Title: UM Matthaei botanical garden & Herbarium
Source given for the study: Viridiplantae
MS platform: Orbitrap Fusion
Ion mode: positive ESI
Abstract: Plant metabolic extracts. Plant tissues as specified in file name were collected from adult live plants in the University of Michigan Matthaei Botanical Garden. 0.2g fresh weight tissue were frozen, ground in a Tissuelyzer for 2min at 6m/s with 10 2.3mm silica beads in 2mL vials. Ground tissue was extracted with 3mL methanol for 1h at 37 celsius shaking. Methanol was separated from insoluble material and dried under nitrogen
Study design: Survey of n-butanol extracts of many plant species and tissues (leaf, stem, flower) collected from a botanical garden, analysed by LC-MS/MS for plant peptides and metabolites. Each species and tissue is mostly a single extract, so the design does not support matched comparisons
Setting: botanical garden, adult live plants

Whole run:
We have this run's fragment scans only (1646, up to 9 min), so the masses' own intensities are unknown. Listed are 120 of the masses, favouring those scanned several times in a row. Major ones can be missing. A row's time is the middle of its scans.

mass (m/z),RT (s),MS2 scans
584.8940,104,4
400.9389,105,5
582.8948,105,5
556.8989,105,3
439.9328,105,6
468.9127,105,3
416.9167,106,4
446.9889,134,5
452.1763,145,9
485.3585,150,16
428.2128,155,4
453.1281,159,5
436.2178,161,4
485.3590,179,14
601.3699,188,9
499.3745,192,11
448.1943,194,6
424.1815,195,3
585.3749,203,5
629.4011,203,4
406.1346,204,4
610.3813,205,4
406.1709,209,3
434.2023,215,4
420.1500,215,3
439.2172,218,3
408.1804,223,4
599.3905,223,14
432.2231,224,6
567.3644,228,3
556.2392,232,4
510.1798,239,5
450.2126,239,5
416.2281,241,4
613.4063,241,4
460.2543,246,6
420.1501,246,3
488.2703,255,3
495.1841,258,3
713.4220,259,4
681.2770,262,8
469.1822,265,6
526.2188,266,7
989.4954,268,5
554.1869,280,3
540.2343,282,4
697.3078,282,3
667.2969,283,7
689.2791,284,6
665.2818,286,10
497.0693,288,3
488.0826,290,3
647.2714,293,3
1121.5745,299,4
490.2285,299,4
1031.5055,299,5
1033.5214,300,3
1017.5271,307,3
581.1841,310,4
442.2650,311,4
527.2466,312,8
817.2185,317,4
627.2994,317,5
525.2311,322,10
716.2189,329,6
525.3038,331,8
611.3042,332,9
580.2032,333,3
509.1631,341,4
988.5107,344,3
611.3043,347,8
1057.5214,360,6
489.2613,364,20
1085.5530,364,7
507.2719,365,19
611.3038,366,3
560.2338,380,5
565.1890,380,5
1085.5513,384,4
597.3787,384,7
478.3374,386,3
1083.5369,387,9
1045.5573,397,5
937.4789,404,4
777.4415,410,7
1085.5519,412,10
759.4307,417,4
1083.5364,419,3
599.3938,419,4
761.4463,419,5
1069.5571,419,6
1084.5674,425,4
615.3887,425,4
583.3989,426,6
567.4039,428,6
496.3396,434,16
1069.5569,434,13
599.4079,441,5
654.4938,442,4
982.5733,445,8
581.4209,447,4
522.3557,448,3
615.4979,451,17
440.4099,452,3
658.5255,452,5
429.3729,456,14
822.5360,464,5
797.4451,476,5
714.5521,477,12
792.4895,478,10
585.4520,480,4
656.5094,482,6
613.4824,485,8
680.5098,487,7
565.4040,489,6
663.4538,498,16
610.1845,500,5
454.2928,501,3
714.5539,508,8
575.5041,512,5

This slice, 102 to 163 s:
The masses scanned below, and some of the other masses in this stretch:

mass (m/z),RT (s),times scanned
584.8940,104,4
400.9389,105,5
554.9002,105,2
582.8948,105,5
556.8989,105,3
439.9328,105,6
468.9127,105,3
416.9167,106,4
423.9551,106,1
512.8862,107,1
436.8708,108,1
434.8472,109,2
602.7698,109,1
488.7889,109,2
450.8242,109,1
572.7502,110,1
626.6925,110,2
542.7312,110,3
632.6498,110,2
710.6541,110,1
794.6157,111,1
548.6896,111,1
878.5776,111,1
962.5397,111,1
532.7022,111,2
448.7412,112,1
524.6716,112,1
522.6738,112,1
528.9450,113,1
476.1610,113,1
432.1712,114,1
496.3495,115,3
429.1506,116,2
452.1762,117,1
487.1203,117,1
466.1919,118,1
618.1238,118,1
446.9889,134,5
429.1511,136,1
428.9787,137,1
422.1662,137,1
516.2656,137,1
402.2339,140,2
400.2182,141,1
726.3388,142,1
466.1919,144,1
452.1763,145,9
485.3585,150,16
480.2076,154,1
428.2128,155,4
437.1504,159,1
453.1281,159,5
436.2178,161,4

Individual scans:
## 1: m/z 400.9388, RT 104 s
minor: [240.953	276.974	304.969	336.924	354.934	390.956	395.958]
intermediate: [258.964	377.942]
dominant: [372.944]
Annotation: Reads as inorganic or metal-containing ion.

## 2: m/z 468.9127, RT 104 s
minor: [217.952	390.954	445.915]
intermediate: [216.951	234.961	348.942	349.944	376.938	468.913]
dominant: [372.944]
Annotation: Reads as inorganic or metal-containing ion.

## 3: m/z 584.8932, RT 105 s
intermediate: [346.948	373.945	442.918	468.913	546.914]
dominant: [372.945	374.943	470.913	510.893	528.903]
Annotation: Reads as inorganic or metal-containing ion.

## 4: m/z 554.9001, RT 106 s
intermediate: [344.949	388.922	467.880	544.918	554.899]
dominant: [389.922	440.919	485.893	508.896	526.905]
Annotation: Reads as inorganic or metal-containing ion.

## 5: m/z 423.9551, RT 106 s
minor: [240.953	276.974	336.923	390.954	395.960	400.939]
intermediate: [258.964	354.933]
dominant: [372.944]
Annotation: Reads as inorganic or metal-containing ion.

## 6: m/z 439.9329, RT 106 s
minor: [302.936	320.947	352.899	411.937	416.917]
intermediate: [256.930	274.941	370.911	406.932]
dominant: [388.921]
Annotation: Reads as inorganic or metal-containing ion.

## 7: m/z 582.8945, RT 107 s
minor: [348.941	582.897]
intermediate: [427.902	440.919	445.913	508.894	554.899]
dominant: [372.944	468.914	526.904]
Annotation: Reads as inorganic or metal-containing ion.

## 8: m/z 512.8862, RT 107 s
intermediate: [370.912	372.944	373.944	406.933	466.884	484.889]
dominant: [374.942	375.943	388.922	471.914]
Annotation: Reads as inorganic or metal-containing ion.

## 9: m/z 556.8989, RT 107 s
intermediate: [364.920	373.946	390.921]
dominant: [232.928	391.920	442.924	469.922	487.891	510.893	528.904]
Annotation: Reads as inorganic or metal-containing ion.

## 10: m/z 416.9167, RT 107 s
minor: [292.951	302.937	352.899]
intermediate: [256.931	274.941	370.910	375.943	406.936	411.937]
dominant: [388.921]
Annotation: Reads as inorganic or metal-containing ion.

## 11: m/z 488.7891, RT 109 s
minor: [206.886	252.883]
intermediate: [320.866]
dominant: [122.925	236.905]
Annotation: Reads as inorganic or metal-containing ion.

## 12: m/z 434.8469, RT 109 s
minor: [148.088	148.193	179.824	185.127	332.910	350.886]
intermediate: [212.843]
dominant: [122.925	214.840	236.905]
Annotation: Reads as inorganic or metal-containing ion.

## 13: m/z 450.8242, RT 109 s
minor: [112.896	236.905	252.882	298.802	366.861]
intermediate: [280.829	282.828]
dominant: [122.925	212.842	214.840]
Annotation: Reads as inorganic or metal-containing ion.

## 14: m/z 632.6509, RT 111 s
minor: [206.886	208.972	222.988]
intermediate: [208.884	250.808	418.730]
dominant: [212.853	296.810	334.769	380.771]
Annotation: Reads as inorganic or metal-containing ion.

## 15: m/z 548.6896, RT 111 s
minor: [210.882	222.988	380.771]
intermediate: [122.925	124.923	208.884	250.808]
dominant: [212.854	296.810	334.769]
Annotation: Reads as inorganic or metal-containing ion.

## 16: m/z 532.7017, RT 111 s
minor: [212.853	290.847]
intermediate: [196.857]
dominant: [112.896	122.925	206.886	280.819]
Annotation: Reads as inorganic or metal-containing ion.

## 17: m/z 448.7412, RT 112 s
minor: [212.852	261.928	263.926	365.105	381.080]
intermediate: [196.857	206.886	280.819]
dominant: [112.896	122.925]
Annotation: Reads as inorganic or metal-containing ion.

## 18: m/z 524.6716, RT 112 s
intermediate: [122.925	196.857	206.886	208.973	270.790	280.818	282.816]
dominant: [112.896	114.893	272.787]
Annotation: Reads as inorganic or metal-containing ion.

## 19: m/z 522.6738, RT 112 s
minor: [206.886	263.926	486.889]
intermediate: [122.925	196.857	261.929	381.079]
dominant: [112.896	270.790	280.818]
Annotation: Reads as inorganic or metal-containing ion.

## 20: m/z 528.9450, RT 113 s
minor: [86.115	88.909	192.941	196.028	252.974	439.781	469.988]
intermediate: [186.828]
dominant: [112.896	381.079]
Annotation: Reads as inorganic or metal-containing ion.

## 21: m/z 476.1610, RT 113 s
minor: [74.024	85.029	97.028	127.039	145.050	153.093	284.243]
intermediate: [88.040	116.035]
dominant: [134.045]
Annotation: The ion is C16H30NO15+. This scan alone may not settle the call.
Annotated peaks:
145.050: C6H9O4+

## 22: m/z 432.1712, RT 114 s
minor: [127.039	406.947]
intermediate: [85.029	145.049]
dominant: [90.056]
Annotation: Small ions: 127.039 C6H7O3+, 90.056 C3H8NO2+, 85.029 C4H5O2+. No confident formula. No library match.

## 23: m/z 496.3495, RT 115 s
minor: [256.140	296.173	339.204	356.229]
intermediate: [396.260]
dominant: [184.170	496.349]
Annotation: Tentative formulas, best first: C24H50NO9+, score 0.12. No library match.

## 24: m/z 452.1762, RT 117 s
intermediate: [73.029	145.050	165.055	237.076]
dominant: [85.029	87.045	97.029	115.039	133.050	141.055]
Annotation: Tentatively COc1cc(OC2OC(COC3OCC(O)(CO)C3O)C(O)C(O)C2O)ccc1O or a related isomer (C18H26O12, [M+NH4]+).
Possible structures for C18H26O12 [M+NH4]+ (probability):
COc1cc(OC2OC(COC3OCC(O)(CO)C3O)C(O)C(O)C2O)ccc1O, p=0.32
COc1cc(OC2OC(CO)C(O)C(O)C2OC2OCC(O)(CO)C2O)ccc1O, p=0.05
not listed, p=0.63
Annotated peaks:
73.029: C3H5O2+
85.029: C4H5O2+
87.045: C4H7O2+
97.029: C5H5O2+
115.039: C5H7O3+
133.050: C5H9O4+
141.055: C7H9O3+
145.050: C6H9O4+
165.055: C9H9O3+
237.076: C12H13O5+

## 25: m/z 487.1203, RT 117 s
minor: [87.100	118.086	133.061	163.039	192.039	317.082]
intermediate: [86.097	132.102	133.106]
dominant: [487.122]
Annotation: Small ions: 132.102 C6H14NO2+, 118.086 C5H12NO2+, 86.097 C5H12N+. No confident formula. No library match.

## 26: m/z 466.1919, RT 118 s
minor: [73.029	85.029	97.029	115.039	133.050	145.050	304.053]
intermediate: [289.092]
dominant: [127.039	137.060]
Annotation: [M+NH4]+ of C19H28O12; probably Orcinol gentiobioside, Cc1cc(O)cc(OC2OC(COC3OC(CO)C(O)C(O)C3O)C(O)C(O)C2O)c1 or a near isomer. This scan alone may not settle the call.
Annotated peaks:
73.029: C3H5O2+
85.029: C4H5O2+
115.039: C5H7O3+
127.039: C6H7O3+
133.050: C5H9O4+
137.060: C8H9O2+
289.092: C12H17O8+

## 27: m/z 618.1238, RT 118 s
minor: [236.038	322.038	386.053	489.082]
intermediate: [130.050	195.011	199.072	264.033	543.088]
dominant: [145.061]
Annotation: Small ions: 145.061 C5H9N2O3+, 130.050 C5H8NO3+. No confident formula. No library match.

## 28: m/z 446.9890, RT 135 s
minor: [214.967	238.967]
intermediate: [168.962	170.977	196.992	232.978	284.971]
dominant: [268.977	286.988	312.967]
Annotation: Reads as inorganic or metal-containing ion.

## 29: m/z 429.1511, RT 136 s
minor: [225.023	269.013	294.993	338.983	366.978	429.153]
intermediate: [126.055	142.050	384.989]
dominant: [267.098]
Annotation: Losses from the precursor: C6H10O5 to 267.098. Small ions: 142.050 C6H8NO3+, 126.055 C6H8NO2+. No confident formula. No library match.

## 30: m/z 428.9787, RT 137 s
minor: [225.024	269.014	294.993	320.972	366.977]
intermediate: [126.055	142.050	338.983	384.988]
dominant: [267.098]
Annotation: Small ions: 142.050 C6H8NO3+, 126.055 C6H8NO2+. No confident formula. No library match.

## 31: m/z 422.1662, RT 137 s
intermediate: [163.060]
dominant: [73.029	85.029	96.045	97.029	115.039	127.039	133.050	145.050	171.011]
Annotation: The ion is C17H28NO11+.
Annotated peaks:
73.029: C3H5O2+
85.029: C4H5O2+
97.029: C5H5O2+
115.039: C5H7O3+
127.039: C6H7O3+
133.050: C5H9O4+
145.050: C6H9O4+
163.060: C6H11O5+

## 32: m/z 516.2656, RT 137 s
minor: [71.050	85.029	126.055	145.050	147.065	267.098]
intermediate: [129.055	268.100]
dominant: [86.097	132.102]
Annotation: Small ions: 147.065 C6H11O4+, 132.102 C6H14NO2+, 129.055 C6H9O3+, 126.055 C6H8NO2+, 86.097 C5H12N+. No confident formula. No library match.

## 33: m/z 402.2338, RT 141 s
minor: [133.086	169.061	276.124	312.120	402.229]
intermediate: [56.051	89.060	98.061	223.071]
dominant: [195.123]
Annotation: Small ions: 169.061 C7H9N2O3+, 133.086 C6H13O3+, 98.061 C5H8NO+, 89.060 C4H9O2+. Tentative formulas, best first: C16H36NO10+, score 0.15. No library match.

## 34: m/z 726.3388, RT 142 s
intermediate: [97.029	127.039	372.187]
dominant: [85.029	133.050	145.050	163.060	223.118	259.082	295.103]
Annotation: Small ions: 145.050 C6H9O4+, 133.050 C5H9O4+, 127.039 C6H7O3+, 97.029 C5H5O2+, 85.029 C4H5O2+. No confident formula. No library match.

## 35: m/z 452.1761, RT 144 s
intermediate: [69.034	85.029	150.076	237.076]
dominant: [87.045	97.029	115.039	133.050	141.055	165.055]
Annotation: The ion is C18H30NO12+.
Annotated peaks:
69.034: C4H5O+
85.029: C4H5O2+
87.045: C4H7O2+
97.029: C5H5O2+
115.039: C5H7O3+
133.050: C5H9O4+
141.055: C7H9O3+
150.076: C5H12NO4+
165.055: C9H9O3+
237.076: C12H13O5+

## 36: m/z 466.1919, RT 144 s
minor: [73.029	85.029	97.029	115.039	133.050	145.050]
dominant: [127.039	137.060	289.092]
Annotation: C19H32NO12+; most likely C19H28O12 as [M+NH4]+. No structure assigned.
Possible structures for C19H28O12 [M+NH4]+ (probability):
COc1cc(CO)ccc1OC1OC(COC2OCC(O)C(O)C2O)C(O)C(O)C1O, p=0.23
not listed, p=0.77
Annotated peaks:
73.029: C3H5O2+
127.039: C6H7O3+
137.060: C8H9O2+
289.092: C12H17O8+

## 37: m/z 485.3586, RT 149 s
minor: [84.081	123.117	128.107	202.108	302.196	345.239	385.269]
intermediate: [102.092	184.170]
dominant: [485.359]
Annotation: C26H49N2O6+; most likely C26H48N2O6 as [M+H]+. No structure assigned.
Possible structures for C26H48N2O6 [M+H]+ (probability):
CC1(C)CC(OC(=O)CCC(=O)OC2CC(C)(C)N(CCO)C(C)(C)C2)CC(C)(C)N1CCO, p=0.49
CCON1C(C)(C)CC(OC(=O)CCC(=O)OC2CC(C)(C)N(OCC)C(C)(C)C2)CC1(C)C, p=0.05
not listed, p=0.46
Annotated peaks:
102.092: C5H12NO+
123.117: C9H15+
128.107: C7H14NO+
184.170: C11H22NO+
202.108: C9H16NO4+
302.196: C15H28NO5+
345.239: C17H33N2O5+
385.269: C20H37N2O5+
485.359: precursor

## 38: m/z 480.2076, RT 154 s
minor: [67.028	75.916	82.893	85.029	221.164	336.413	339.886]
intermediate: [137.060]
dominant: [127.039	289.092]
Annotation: The ion is C20H34NO12+.
Annotated peaks:
85.029: C4H5O2+
127.039: C6H7O3+
137.060: C8H9O2+
289.092: C12H17O8+

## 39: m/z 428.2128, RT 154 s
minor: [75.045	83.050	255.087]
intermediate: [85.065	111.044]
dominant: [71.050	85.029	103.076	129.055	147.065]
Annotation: C17H34NO11+; most likely C17H30O11 as [M+NH4]+. No structure assigned.
Annotated peaks:
71.050: C4H7O+
75.045: C3H7O2+
83.050: C5H7O+
85.029: C4H5O2+
85.065: C5H9O+
103.076: C5H11O2+
111.044: C6H7O2+
129.055: C6H9O3+
147.065: C6H11O4+

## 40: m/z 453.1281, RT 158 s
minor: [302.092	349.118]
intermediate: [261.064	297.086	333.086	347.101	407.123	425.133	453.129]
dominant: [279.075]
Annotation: Losses from the precursor: CO to 425.133, CH2O2 to 407.123. No confident formula. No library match.

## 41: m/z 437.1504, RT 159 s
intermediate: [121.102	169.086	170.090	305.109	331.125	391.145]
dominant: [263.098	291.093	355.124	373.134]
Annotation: Losses from the precursor: CH2O2 to 391.145, CH2O2 + H2O to 373.134, C5H8O4 to 305.109, C6H10O4 to 291.093. Small ions: 121.102 C9H13+. Tentative formulas, best first: C15H25N4O11+, score 0.13. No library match.

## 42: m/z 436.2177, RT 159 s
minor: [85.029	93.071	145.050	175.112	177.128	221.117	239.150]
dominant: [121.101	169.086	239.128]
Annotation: C19H34NO10+; most likely C19H30O10 as [M+NH4]+. No structure assigned.
Annotated peaks:
85.029: C4H5O2+
93.071: C7H9+
121.101: C9H13+
145.050: C6H9O4+
169.086: C9H13O3+
175.112: C12H15O+
177.128: C12H17O+
221.117: C13H17O3+
239.128: C13H19O4+

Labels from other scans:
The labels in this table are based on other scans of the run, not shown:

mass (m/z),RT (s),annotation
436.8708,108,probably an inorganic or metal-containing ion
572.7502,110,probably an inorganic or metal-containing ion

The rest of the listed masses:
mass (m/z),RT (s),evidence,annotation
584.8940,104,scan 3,probably an inorganic or metal-containing ion
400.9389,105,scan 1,probably an inorganic or metal-containing ion
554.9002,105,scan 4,probably an inorganic or metal-containing ion
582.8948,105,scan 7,probably an inorganic or metal-containing ion
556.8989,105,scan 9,probably an inorganic or metal-containing ion
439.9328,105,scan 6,probably an inorganic or metal-containing ion
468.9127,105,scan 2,probably an inorganic or metal-containing ion
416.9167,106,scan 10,probably an inorganic or metal-containing ion
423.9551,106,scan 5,probably an inorganic or metal-containing ion
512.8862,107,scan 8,probably an inorganic or metal-containing ion
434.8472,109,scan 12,probably an inorganic or metal-containing ion
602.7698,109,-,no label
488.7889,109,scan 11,probably an inorganic or metal-containing ion
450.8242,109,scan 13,probably an inorganic or metal-containing ion
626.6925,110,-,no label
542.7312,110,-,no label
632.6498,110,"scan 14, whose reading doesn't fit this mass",no label
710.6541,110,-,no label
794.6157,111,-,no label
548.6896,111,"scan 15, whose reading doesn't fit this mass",no label
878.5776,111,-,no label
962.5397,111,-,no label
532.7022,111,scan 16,probably an inorganic or metal-containing ion
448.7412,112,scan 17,probably an inorganic or metal-containing ion
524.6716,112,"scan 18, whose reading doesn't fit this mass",no label
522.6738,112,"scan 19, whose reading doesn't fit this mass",no label
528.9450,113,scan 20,probably an inorganic or metal-containing ion
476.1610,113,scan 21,probably C16H30NO15+
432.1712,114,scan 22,no label
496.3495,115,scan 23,no label
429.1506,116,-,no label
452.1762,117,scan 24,"tentatively COc1cc(OC2OC(COC3OCC(O)(CO)C3O)C(O)C(O)C2O)ccc1O or an isomer, C18H26O12 [M+NH4]+"
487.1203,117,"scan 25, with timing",probably [M+K]+ of the molecule that gives 466.1919 (likely Orcinol gentiobioside or an isomer)
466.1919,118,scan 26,"likely Orcinol gentiobioside or an isomer, C19H28O12 [M+NH4]+"
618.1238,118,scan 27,no label
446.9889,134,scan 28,probably an inorganic or metal-containing ion
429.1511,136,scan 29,no label
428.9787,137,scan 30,no label
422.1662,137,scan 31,C17H28NO11+
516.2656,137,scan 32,no label
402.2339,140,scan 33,no label
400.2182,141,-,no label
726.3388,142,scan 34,no label
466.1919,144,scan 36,probably C19H28O12 [M+NH4]+
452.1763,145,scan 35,C18H30NO12+
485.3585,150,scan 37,probably C26H48N2O6 [M+H]+
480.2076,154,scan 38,C20H34NO12+
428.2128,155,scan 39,probably C17H30O11 [M+NH4]+
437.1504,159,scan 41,no label
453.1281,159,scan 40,no label
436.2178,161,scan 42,probably C19H30O10 [M+NH4]+

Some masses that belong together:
- At 118 s, 2 masses probably come from one molecule, likely Orcinol gentiobioside or an isomer (C19H28O12): 466.1919 [M+NH4]+ and 487.1203 [M+K]+.